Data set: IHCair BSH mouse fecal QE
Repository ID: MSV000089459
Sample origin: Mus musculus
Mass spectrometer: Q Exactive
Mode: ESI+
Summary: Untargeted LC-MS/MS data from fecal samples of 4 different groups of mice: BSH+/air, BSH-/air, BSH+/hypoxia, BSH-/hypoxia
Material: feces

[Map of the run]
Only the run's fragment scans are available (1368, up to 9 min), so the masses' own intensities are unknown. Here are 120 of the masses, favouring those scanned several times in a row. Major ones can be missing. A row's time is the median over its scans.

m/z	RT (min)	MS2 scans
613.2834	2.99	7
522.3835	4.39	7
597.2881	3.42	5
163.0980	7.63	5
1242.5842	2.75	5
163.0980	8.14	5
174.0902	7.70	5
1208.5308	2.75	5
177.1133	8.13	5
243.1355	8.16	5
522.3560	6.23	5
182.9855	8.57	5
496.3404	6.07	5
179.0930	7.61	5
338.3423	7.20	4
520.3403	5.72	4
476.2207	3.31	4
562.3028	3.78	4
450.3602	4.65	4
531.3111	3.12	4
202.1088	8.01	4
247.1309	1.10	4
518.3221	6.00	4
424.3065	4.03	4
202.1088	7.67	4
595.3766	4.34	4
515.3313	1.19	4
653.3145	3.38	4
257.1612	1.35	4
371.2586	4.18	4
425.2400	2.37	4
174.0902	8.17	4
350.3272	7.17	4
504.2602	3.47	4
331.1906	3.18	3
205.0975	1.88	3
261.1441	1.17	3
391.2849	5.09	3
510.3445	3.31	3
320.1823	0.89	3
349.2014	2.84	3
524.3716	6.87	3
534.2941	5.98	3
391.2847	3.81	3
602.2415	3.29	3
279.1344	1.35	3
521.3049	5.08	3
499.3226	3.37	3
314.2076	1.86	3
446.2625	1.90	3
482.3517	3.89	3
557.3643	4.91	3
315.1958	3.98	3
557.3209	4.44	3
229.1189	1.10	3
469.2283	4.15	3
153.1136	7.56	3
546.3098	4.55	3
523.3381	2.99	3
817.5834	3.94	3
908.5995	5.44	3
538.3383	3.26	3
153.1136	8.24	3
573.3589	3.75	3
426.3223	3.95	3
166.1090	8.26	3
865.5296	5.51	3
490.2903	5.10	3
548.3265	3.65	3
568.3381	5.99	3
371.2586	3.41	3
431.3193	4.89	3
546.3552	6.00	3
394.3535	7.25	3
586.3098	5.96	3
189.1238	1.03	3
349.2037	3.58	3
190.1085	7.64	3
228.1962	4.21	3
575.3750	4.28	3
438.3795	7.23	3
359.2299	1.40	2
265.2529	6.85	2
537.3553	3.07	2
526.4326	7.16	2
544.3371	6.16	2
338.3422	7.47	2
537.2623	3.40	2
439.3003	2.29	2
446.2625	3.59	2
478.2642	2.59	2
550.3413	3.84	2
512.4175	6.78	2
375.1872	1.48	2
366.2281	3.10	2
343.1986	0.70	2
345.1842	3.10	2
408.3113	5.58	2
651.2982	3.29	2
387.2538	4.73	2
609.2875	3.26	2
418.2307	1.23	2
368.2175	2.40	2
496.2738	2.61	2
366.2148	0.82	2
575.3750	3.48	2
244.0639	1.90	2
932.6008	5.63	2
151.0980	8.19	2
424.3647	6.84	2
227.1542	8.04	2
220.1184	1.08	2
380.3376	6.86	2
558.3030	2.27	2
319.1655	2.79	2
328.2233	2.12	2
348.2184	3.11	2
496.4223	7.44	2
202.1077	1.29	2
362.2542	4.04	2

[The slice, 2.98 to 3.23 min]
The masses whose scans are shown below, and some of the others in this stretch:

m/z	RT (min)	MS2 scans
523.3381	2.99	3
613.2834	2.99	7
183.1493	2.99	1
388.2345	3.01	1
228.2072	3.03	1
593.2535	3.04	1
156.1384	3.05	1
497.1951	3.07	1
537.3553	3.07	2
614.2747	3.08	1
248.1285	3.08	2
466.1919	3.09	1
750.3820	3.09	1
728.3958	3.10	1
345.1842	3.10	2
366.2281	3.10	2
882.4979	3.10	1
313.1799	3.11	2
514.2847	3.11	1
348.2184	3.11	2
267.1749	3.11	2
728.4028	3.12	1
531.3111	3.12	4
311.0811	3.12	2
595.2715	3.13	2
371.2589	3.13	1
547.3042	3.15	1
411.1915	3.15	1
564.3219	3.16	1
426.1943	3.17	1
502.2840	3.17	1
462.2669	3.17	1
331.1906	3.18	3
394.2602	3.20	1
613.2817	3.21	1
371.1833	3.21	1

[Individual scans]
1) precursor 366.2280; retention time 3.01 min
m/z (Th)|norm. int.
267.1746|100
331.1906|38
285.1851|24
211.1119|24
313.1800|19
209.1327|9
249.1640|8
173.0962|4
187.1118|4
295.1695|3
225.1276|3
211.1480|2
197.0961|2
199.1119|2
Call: C20H32NO5+; most likely C20H28O5 as [M+NH4]+. No structure assigned.
Peak formulas, by exact mass:
  249.1640 = C19H21+
  267.1746 = C19H23O+
  285.1851 = C19H25O2+
  313.1800 = C20H25O3+
  331.1906 = C20H27O4+

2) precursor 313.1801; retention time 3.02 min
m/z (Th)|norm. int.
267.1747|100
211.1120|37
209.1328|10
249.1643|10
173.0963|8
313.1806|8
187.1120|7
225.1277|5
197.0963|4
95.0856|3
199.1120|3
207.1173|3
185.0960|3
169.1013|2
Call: Elutes with scan 1, and the two masses fit one molecule, C20H28O5, as [M+NH4]+ there and [M+H-2H2O]+ here. That would make the ion C20H25O3+.
Peak formulas, by exact mass:
  173.0963 = C12H13O+
  187.1120 = C13H15O+
  209.1328 = C16H17+
  211.1120 = C15H15O+
  225.1277 = C16H17O+
  249.1643 = C19H21+
  267.1747 = C19H23O+
  313.1806 = C20H25O3+ (precursor)

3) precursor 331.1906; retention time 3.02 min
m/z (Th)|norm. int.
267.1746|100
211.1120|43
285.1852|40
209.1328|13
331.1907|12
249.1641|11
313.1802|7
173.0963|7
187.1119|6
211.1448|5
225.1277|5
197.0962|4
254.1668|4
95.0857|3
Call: Comes out with scan 1, and the two masses fit one molecule, C20H28O5, as [M+NH4]+ there and [M+H-H2O]+ here. That would make the ion C20H27O4+.
Peak formulas, by exact mass:
  173.0963 = C12H13O+
  187.1119 = C13H15O+
  197.0962 = C14H13O+
  209.1328 = C16H17+
  211.1120 = C15H15O+
  225.1277 = C16H17O+
  249.1641 = C19H21+
  267.1746 = C19H23O+
  285.1852 = C19H25O2+
  313.1802 = C20H25O3+
  331.1907 = C20H27O4+ (precursor)

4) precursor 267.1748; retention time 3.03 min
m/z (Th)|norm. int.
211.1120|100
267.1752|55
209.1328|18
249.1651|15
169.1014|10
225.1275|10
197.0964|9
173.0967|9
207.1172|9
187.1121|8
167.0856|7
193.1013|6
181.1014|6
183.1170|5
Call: Ion formula C19H23O+; adduct and structure open.
Peak formulas, by exact mass:
  167.0856 = C13H11+
  169.1014 = C13H13+
  173.0967 = C12H13O+
  181.1014 = C14H13+
  183.1170 = C14H15+
  187.1121 = C13H15O+
  193.1013 = C15H13+
  197.0964 = C14H13O+
  207.1172 = C16H15+
  209.1328 = C16H17+
  211.1120 = C15H15O+
  225.1275 = C16H17O+
  249.1651 = C19H21+
  267.1752 = C19H23O+ (precursor)

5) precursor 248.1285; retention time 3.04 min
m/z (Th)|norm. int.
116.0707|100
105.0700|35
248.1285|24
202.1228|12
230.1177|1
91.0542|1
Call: Tentatively 1-(3-phenylpropanoyl)pyrrolidine-2-carboxylic acid, O=C(O)C1CCCN1C(=O)CCc1ccccc1 (C14H17NO3, [M+H]+).
Ranked candidates for C14H17NO3 [M+H]+:
  1-(3-phenylpropanoyl)pyrrolidine-2-carboxylic acid, O=C(O)C1CCCN1C(=O)CCc1ccccc1, p=0.59
  none of these, p=0.41
Peak formulas, by exact mass:
  105.0700 = C8H9+
  116.0707 = C5H10NO2+
  202.1228 = C13H16NO+
  248.1285 = C14H18NO3+ (precursor)

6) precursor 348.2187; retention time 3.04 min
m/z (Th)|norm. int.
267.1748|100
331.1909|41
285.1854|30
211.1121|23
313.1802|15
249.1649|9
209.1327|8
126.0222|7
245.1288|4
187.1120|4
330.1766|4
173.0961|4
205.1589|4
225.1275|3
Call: C20H30NO4+; most likely C20H26O4 as [M+NH4]+. No structure assigned.
Ranked candidates for C20H26O4 [M+NH4]+:
  C=C(CO)c1ccc2c(c1)C(O)CC1C(C)(C(=O)O)CCCC21C, p=0.07
  15-Hydroxy-7-oxodehydroabietic acid, CC(C)(O)c1ccc2c(c1)C(=O)CC1C(C)(C(=O)O)CCCC21C, p=0.03
  none of these, p=0.90
Peak formulas, by exact mass:
  249.1649 = C19H21+
  267.1748 = C19H23O+
  285.1854 = C19H25O2+
  313.1802 = C20H25O3+
  331.1909 = C20H27O4+

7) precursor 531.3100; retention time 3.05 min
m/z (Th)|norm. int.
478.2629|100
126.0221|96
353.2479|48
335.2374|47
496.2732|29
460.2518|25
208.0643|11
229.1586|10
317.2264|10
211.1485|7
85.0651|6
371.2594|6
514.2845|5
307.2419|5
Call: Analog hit: a known compound | CC(CCC(=O)O)C1CCC2C3C(O)CC4CC(NCCS(=O)(=O)O)CCC4(C)C3CCC12C | [M+NH4]+ | delta +13.9793 | +O -H2. Likely C26H43NO7S, observed as [M+NH4]+. The scaffold is a hypothesis.
Peak formulas, by exact mass:
  126.0221 = C2H8NO3S+
  211.1485 = C16H19+
  229.1586 = C16H21O+
  371.2594 = C24H35O3+
  460.2518 = C26H38NO4S+
  478.2629 = C26H40NO5S+
  496.2732 = C26H42NO6S+
  514.2845 = C26H44NO7S+

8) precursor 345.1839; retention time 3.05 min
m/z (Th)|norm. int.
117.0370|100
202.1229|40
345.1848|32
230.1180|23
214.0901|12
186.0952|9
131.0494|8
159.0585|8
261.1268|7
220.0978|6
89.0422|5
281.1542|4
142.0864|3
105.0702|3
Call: Ion formula probably C16H29N2O4S+. Another ion of the same compound would help confirm this.
Peak formulas, by exact mass:
  89.0422 = C4H9S+
  117.0370 = C5H9OS+
  131.0494 = C9H7O+
  159.0585 = C6H11N2OS+
  186.0952 = C9H16NOS+
  202.1229 = C13H16NO+
  214.0901 = C10H16NO2S+
  230.1180 = C14H16NO2+
  261.1268 = C11H21N2O3S+
  281.1542 = C11H25N2O4S+
  345.1848 = C16H29N2O4S+ (precursor)

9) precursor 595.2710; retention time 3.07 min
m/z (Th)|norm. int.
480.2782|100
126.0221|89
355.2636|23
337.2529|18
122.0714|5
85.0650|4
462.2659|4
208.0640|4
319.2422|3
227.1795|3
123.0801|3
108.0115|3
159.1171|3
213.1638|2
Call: C26H47N2O9S2+; most likely C26H43NO9S2 as [M+NH4]+. No structure assigned.
Ranked candidates for C26H43NO9S2 [M+NH4]+:
  CC(CCC(=O)NCCS(=O)(=O)O)C1CCC2C3C(OS(=O)(=O)O)CC4CC(=O)CCC4(C)C3CCC12C (in silico), p=0.19
  none of these, p=0.81
Peak formulas, by exact mass:
  126.0221 = C2H8NO3S+
  355.2636 = C24H35O2+

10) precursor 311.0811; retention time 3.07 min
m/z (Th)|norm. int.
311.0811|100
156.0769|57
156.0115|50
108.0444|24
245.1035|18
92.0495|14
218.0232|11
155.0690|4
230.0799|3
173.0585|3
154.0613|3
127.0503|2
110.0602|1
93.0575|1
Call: [M+H]+ of Sulfadimethoxine (C12H14N4O4S); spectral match. COc1cc(NS(=O)(=O)c2ccc(N)cc2)nc(OC)n1.
Peak formulas, by exact mass:
  92.0495 = C6H6N+
  108.0444 = C6H6NO+
  110.0602 = C6H8NO+
  127.0503 = C5H7N2O2+
  154.0613 = C6H8N3O2+
  156.0115 = C6H6NO2S+
  156.0769 = C6H10N3O2+
  218.0232 = C6H8N3O4S+
  245.1035 = C12H13N4O2+
  311.0811 = C12H15N4O4S+ (precursor)

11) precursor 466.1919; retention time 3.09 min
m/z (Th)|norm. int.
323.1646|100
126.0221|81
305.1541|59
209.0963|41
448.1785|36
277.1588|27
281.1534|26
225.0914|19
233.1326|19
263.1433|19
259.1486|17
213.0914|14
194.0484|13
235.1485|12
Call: Ion formula probably C23H32NO7S+.
Peak formulas, by exact mass:
  126.0221 = C2H8NO3S+
  194.0484 = C6H12NO4S+
  209.0963 = C15H13O+
  213.0914 = C14H13O2+
  225.0914 = C15H13O2+
  233.1326 = C18H17+
  235.1485 = C18H19+
  259.1486 = C20H19+
  263.1433 = C19H19O+
  277.1588 = C20H21O+
  281.1534 = C19H21O2+
  305.1541 = C21H21O2+
  323.1646 = C21H23O3+
  448.1785 = C23H30NO6S+

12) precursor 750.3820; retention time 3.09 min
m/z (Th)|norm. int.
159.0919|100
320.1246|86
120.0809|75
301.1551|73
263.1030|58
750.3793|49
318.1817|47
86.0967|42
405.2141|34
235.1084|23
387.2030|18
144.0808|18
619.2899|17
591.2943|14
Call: C38H52N7O9+; most likely C38H51N7O9 as [M+H]+. No structure assigned.
Peak formulas, by exact mass:
  86.0967 = C5H12N+
  120.0809 = C8H10N+
  144.0808 = C10H10N+
  159.0919 = C10H11N2+
  235.1084 = C12H15N2O3+
  263.1030 = C13H15N2O4+
  301.1551 = C17H21N2O3+
  318.1817 = C17H24N3O3+
  750.3793 = C38H52N7O9+ (precursor)

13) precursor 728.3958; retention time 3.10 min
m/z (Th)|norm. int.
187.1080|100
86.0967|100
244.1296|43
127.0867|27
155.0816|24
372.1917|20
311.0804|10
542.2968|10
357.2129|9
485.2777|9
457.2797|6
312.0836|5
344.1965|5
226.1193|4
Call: Small ions: 155.0816 C7H11N2O2+, 127.0867 C6H11N2O+, 86.0967 C5H12N+.

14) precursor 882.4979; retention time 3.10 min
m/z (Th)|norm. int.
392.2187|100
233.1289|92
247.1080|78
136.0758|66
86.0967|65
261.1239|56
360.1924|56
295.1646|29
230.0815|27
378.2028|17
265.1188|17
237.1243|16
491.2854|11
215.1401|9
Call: Small ions: 136.0758 C8H10NO+, 86.0967 C5H12N+.

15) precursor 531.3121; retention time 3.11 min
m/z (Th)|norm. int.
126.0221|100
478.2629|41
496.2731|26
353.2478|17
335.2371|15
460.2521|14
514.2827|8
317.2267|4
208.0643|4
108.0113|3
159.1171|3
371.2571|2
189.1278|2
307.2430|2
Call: Level 3: related to the [M+NH4]+ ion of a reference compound, CC(CCC(=O)O)C1CCC2C3C(O)CC4CC(NCCS(=O)(=O)O)CCC4(C)C3CCC12C, with +O -H2 (+13.9793 Da). That gives C26H43NO7S ([M+NH4]+). Probably CH2 oxidized to a carbonyl; the site is not known. Treat the relationship as a lead only.
Peak formulas, by exact mass:
  108.0113 = C2H6NO2S+
  126.0221 = C2H8NO3S+
  159.1171 = C12H15+
  189.1278 = C13H17O+
  371.2571 = C24H35O3+
  460.2521 = C26H38NO4S+
  478.2629 = C26H40NO5S+
  496.2731 = C26H42NO6S+
  514.2827 = C26H44NO7S+

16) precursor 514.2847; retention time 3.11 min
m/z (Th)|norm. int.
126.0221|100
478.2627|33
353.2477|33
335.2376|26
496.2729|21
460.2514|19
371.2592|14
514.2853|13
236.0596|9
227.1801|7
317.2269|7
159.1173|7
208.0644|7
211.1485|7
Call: Appears at about the same time as scan 7, and together they fit one molecule, C26H43NO7S, as [M+NH4]+ there and [M+H]+ here. That would make the ion C26H44NO7S+.
Peak formulas, by exact mass:
  126.0221 = C2H8NO3S+
  159.1173 = C12H15+
  208.0644 = C7H14NO4S+
  211.1485 = C16H19+
  227.1801 = C17H23+
  236.0596 = C8H14NO5S+
  317.2269 = C24H29+
  335.2376 = C24H31O+
  353.2477 = C24H33O2+
  371.2592 = C24H35O3+
  460.2514 = C26H38NO4S+
  478.2627 = C26H40NO5S+
  496.2729 = C26H42NO6S+
  514.2853 = C26H44NO7S+ (precursor)

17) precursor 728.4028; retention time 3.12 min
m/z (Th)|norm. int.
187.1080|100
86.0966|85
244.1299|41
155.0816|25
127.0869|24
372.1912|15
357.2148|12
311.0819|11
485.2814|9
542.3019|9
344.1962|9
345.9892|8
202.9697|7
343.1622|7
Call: Small ions: 155.0816 C7H11N2O2+, 127.0869 C6H11N2O+, 86.0966 C5H12N+.

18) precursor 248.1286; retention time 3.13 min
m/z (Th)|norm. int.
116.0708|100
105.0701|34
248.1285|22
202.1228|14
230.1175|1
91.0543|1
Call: Tentatively 1-(3-phenylpropanoyl)pyrrolidine-2-carboxylic acid, O=C(O)C1CCCN1C(=O)CCc1ccccc1 (C14H17NO3, [M+H]+). Likely class: Carboxylic acids and derivatives.
Ranked candidates for C14H17NO3 [M+H]+:
  1-(3-phenylpropanoyl)pyrrolidine-2-carboxylic acid, O=C(O)C1CCCN1C(=O)CCc1ccccc1, p=0.59
  none of these, p=0.41
Peak formulas, by exact mass:
  105.0701 = C8H9+
  116.0708 = C5H10NO2+
  202.1228 = C13H16NO+
  248.1285 = C14H18NO3+ (precursor)

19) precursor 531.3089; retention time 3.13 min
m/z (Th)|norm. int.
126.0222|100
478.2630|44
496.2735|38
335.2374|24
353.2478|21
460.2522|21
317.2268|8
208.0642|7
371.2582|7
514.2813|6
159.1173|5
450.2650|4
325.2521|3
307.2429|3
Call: Level 3: related to the [M+NH4]+ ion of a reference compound, CC(CCC(=O)O)C1CCC2C3C(O)CC4CC(NCCS(=O)(=O)O)CCC4(C)C3CCC12C, with +O -H2 (+13.9793 Da). So [M+NH4]+ of C26H43NO7S. Probably CH2 oxidized to a carbonyl; the site is not known. The scaffold is a hypothesis.
Peak formulas, by exact mass:
  126.0222 = C2H8NO3S+
  159.1173 = C12H15+
  371.2582 = C24H35O3+
  460.2522 = C26H38NO4S+
  478.2630 = C26H40NO5S+
  496.2735 = C26H42NO6S+

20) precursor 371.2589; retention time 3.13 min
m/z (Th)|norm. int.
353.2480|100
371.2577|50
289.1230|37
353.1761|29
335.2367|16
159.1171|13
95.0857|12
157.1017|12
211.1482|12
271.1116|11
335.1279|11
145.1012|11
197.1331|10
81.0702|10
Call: C24H35O3+; most likely C24H38O5 as [M+H-2H2O]+. No structure assigned. Likely class: Steroids and steroid derivatives.
Ranked candidates for C24H38O5 [M+H-2H2O]+:
  CC(CCC(=O)O)C1CCC2C3C(=CC(O)C12C)C1(C)CCC(O)CC1CC3O, p=0.24
  none of these, p=0.76
Peak formulas, by exact mass:
  81.0702 = C6H9+
  95.0857 = C7H11+
  145.1012 = C11H13+
  157.1017 = C12H13+
  159.1171 = C12H15+
  197.1331 = C15H17+
  211.1482 = C16H19+
  335.2367 = C24H31O+
  353.2480 = C24H33O2+
  371.2577 = C24H35O3+ (precursor)

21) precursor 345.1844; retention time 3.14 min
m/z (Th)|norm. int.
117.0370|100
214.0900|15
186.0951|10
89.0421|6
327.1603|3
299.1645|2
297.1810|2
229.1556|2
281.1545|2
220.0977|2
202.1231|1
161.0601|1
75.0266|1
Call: Ion formula probably C16H29N2O4S+. Another ion of the same compound would help confirm this.
Peak formulas, by exact mass:
  89.0421 = C4H9S+
  117.0370 = C5H9OS+
  186.0951 = C9H16NOS+
  214.0900 = C10H16NO2S+

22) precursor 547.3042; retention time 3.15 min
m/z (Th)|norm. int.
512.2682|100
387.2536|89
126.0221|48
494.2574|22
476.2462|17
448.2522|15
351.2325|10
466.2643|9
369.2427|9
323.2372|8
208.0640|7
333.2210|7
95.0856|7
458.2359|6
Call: Ion formula probably C26H47N2O8S+. Another ion of the same compound would help confirm this.
Peak formulas, by exact mass:
  95.0856 = C7H11+
  126.0221 = C2H8NO3S+
  208.0640 = C7H14NO4S+
  387.2536 = C24H35O4+
  448.2522 = C25H38NO4S+
  458.2359 = C26H36NO4S+
  466.2643 = C25H40NO5S+
  476.2462 = C26H38NO5S+
  494.2574 = C26H40NO6S+
  512.2682 = C26H42NO7S+

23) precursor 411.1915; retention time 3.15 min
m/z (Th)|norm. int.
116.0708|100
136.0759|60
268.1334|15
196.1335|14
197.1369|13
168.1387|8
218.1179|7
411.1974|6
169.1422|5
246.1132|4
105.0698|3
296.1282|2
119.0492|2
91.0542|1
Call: C23H27N2O5+; most likely C23H26N2O5 as [M+H]+. No structure assigned.
Ranked candidates for C23H26N2O5 [M+H]+:
  O=C(CCc1ccccc1)NC(Cc1ccc(O)cc1)C(=O)N1CCCC1C(=O)O (in silico), p=0.19
  none of these, p=0.81
Peak formulas, by exact mass:
  116.0708 = C5H10NO2+
  136.0759 = C8H10NO+
  168.1387 = C10H18NO+
  196.1335 = C11H18NO2+
  218.1179 = C13H16NO2+
  268.1334 = C17H18NO2+

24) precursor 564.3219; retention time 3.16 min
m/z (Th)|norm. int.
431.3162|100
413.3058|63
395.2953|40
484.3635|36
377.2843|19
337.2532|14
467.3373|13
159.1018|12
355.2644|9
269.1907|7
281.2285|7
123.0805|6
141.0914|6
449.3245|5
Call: Ion formula probably C27H50NO9S+.

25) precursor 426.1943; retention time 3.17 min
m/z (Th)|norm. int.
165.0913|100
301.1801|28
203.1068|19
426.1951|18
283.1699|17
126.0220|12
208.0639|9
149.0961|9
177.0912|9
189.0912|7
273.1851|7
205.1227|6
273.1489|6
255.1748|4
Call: C21H32NO6S+; most likely C21H31NO6S as [M+H]+. No structure assigned.
Peak formulas, by exact mass:
  126.0220 = C2H8NO3S+
  149.0961 = C10H13O+
  165.0913 = C10H13O2+
  177.0912 = C11H13O2+
  189.0912 = C12H13O2+
  203.1068 = C13H15O2+
  205.1227 = C13H17O2+
  208.0639 = C7H14NO4S+
  255.1748 = C18H23O+
  273.1489 = C17H21O3+
  273.1851 = C18H25O2+
  283.1699 = C19H23O2+
  301.1801 = C19H25O3+
  426.1951 = C21H32NO6S+ (precursor)

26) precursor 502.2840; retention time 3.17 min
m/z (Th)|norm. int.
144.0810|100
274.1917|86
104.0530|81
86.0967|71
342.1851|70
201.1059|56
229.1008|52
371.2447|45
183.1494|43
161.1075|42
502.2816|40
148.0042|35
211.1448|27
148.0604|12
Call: C26H40N5O3S+; most likely C26H39N5O3S as [M+H]+. No structure assigned.
Ranked candidates for C26H39N5O3S [M+H]+:
  CCC(C)C(NC(=O)C1CCCN1C(=O)C(N)CCSC)C(=O)NCCc1c[nH]c2ccccc12 (in silico), p=0.12
  CSCCC(N)C(=O)N1CCCC1C(=O)NC(CC(C)C)C(=O)NCCc1c[nH]c2ccccc12 (in silico), p=0.06
  none of these, p=0.82
Peak formulas, by exact mass:
  86.0967 = C5H12N+
  104.0530 = C4H10NS+
  144.0810 = C10H10N+
  161.1075 = C10H13N2+
  183.1494 = C10H19N2O+
  201.1059 = C9H17N2OS+
  211.1448 = C11H19N2O2+
  274.1917 = C16H24N3O+
  371.2447 = C21H31N4O2+
  502.2816 = C26H40N5O3S+ (precursor)

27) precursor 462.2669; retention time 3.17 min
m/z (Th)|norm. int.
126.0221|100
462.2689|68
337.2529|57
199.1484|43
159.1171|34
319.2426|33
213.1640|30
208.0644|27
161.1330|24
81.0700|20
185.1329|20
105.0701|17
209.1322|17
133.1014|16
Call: Ion formula probably C26H40NO4S+. May be an in-source fragment.
Peak formulas, by exact mass:
  81.0700 = C6H9+
  105.0701 = C8H9+
  126.0221 = C2H8NO3S+
  133.1014 = C10H13+
  159.1171 = C12H15+
  161.1330 = C12H17+
  185.1329 = C14H17+
  199.1484 = C15H19+
  208.0644 = C7H14NO4S+
  209.1322 = C16H17+
  213.1640 = C16H21+
  319.2426 = C24H31+
  337.2529 = C24H33O+
  462.2689 = C26H40NO4S+ (precursor)

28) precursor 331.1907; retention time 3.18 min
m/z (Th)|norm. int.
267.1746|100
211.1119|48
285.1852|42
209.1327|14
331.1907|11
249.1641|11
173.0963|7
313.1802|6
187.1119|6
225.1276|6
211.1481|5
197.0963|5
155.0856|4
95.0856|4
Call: Elutes with scan 1, and together they fit one molecule, C20H28O5, as [M+NH4]+ there and [M+H-H2O]+ here. The ion is then C20H27O4+.
Peak formulas, by exact mass:
  173.0963 = C12H13O+
  187.1119 = C13H15O+
  197.0963 = C14H13O+
  209.1327 = C16H17+
  211.1119 = C15H15O+
  211.1481 = C16H19+
  225.1276 = C16H17O+
  249.1641 = C19H21+
  267.1746 = C19H23O+
  285.1852 = C19H25O2+
  313.1802 = C20H25O3+
  331.1907 = C20H27O4+ (precursor)

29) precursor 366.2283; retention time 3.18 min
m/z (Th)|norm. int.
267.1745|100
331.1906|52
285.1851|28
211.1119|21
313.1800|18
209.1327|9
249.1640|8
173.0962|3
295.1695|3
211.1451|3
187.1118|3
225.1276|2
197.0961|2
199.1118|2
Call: C20H32NO5+; most likely C20H28O5 as [M+NH4]+. No structure assigned. Likely class: Prenol lipids.
Peak formulas, by exact mass:
  249.1640 = C19H21+
  267.1745 = C19H23O+
  285.1851 = C19H25O2+
  313.1800 = C20H25O3+
  331.1906 = C20H27O4+

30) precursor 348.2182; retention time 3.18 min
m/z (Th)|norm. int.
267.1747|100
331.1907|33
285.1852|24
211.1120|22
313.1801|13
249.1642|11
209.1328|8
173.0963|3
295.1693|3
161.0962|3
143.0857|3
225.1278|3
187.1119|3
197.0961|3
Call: C20H30NO4+; most likely C20H26O4 as [M+NH4]+. No structure assigned.
Ranked candidates for C20H26O4 [M+NH4]+:
  C=C(CO)c1ccc2c(c1)C(O)CC1C(C)(C(=O)O)CCCC21C, p=0.07
  15-Hydroxy-7-oxodehydroabietic acid, CC(C)(O)c1ccc2c(c1)C(=O)CC1C(C)(C(=O)O)CCCC21C, p=0.03
  none of these, p=0.90
Peak formulas, by exact mass:
  249.1642 = C19H21+
  267.1747 = C19H23O+
  285.1852 = C19H25O2+
  313.1801 = C20H25O3+
  331.1907 = C20H27O4+

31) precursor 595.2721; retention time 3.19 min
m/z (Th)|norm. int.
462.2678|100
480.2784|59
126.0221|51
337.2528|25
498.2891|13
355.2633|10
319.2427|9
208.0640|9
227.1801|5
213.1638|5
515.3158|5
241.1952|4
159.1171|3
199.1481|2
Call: C26H47N2O9S2+; most likely C26H43NO9S2 as [M+NH4]+. No structure assigned.

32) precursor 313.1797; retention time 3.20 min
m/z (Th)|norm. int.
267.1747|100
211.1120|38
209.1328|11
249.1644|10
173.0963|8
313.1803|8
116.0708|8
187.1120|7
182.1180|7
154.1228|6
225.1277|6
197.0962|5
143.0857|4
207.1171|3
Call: Comes out with scan 1, and together they fit one molecule, C20H28O5, as [M+NH4]+ there and [M+H-2H2O]+ here. The ion is then C20H25O3+.
Peak formulas, by exact mass:
  173.0963 = C12H13O+
  187.1120 = C13H15O+
  197.0962 = C14H13O+
  209.1328 = C16H17+
  211.1120 = C15H15O+
  225.1277 = C16H17O+
  249.1644 = C19H21+
  267.1747 = C19H23O+
  313.1803 = C20H25O3+ (precursor)

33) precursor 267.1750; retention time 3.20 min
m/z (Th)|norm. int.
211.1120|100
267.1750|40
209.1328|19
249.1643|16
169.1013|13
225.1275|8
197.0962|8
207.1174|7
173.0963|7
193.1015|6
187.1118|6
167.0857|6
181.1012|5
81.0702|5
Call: Ion formula C19H23O+; adduct and structure open.
Peak formulas, by exact mass:
  81.0702 = C6H9+
  167.0857 = C13H11+
  169.1013 = C13H13+
  173.0963 = C12H13O+
  181.1012 = C14H13+
  187.1118 = C13H15O+
  193.1015 = C15H13+
  197.0962 = C14H13O+
  207.1174 = C16H15+
  209.1328 = C16H17+
  211.1120 = C15H15O+
  225.1275 = C16H17O+
  249.1643 = C19H21+
  267.1750 = C19H23O+ (precursor)

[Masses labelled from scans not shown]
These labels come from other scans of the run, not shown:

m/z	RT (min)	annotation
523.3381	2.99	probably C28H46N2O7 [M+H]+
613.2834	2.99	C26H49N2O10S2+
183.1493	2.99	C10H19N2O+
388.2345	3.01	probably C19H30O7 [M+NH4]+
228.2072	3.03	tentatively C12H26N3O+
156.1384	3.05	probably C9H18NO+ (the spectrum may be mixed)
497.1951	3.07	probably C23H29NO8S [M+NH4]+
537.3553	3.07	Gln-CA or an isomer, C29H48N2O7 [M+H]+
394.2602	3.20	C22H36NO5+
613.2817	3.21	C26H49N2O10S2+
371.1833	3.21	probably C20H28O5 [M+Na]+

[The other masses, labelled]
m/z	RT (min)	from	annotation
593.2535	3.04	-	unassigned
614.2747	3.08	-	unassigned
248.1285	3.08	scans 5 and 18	tentatively 1-(3-phenylpropanoyl)pyrrolidine-2-carboxylic acid, C14H17NO3 [M+H]+
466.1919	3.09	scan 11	tentatively C23H32NO7S+
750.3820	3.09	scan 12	probably C38H51N7O9 [M+H]+
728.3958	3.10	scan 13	unassigned
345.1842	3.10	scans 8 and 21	tentatively C16H29N2O4S+
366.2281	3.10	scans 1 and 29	probably C20H28O5 [M+NH4]+
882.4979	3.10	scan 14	unassigned
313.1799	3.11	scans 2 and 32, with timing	probably [M+H-2H2O]+ of the molecule that gives 366.2281 (C20H28O5)
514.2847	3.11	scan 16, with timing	probably [M+H]+ of the molecule that gives 531.3111 (C26H43NO7S)
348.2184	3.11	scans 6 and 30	probably C20H26O4 [M+NH4]+
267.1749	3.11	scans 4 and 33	C19H23O+
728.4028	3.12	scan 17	unassigned
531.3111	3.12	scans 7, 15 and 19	probably C26H43NO7S [M+NH4]+
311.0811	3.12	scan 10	putatively Sulfadimethoxine, C12H14N4O4S [M+H]+, often an added standard
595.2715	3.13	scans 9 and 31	probably C26H43NO9S2 [M+NH4]+
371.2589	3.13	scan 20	probably C24H38O5 [M+H-2H2O]+
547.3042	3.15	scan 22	tentatively C26H47N2O8S+
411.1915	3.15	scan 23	probably C23H26N2O5 [M+H]+
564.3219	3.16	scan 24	tentatively C27H50NO9S+
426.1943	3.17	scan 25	probably C21H31NO6S [M+H]+
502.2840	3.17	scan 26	probably C26H39N5O3S [M+H]+
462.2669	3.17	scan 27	tentatively C26H40NO4S+
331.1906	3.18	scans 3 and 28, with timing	probably [M+H-H2O]+ of the molecule that gives 366.2281 (C20H28O5)

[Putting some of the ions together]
- At 3.10 min, 3 masses probably come from one molecule, C20H28O5: 366.2281 [M+NH4]+, 331.1906 [M+H-H2O]+ and 313.1799 [M+H-2H2O]+.
- At 3.12 min, 2 masses probably come from one molecule, C26H43NO7S: 531.3111 [M+NH4]+ and 514.2847 [M+H]+.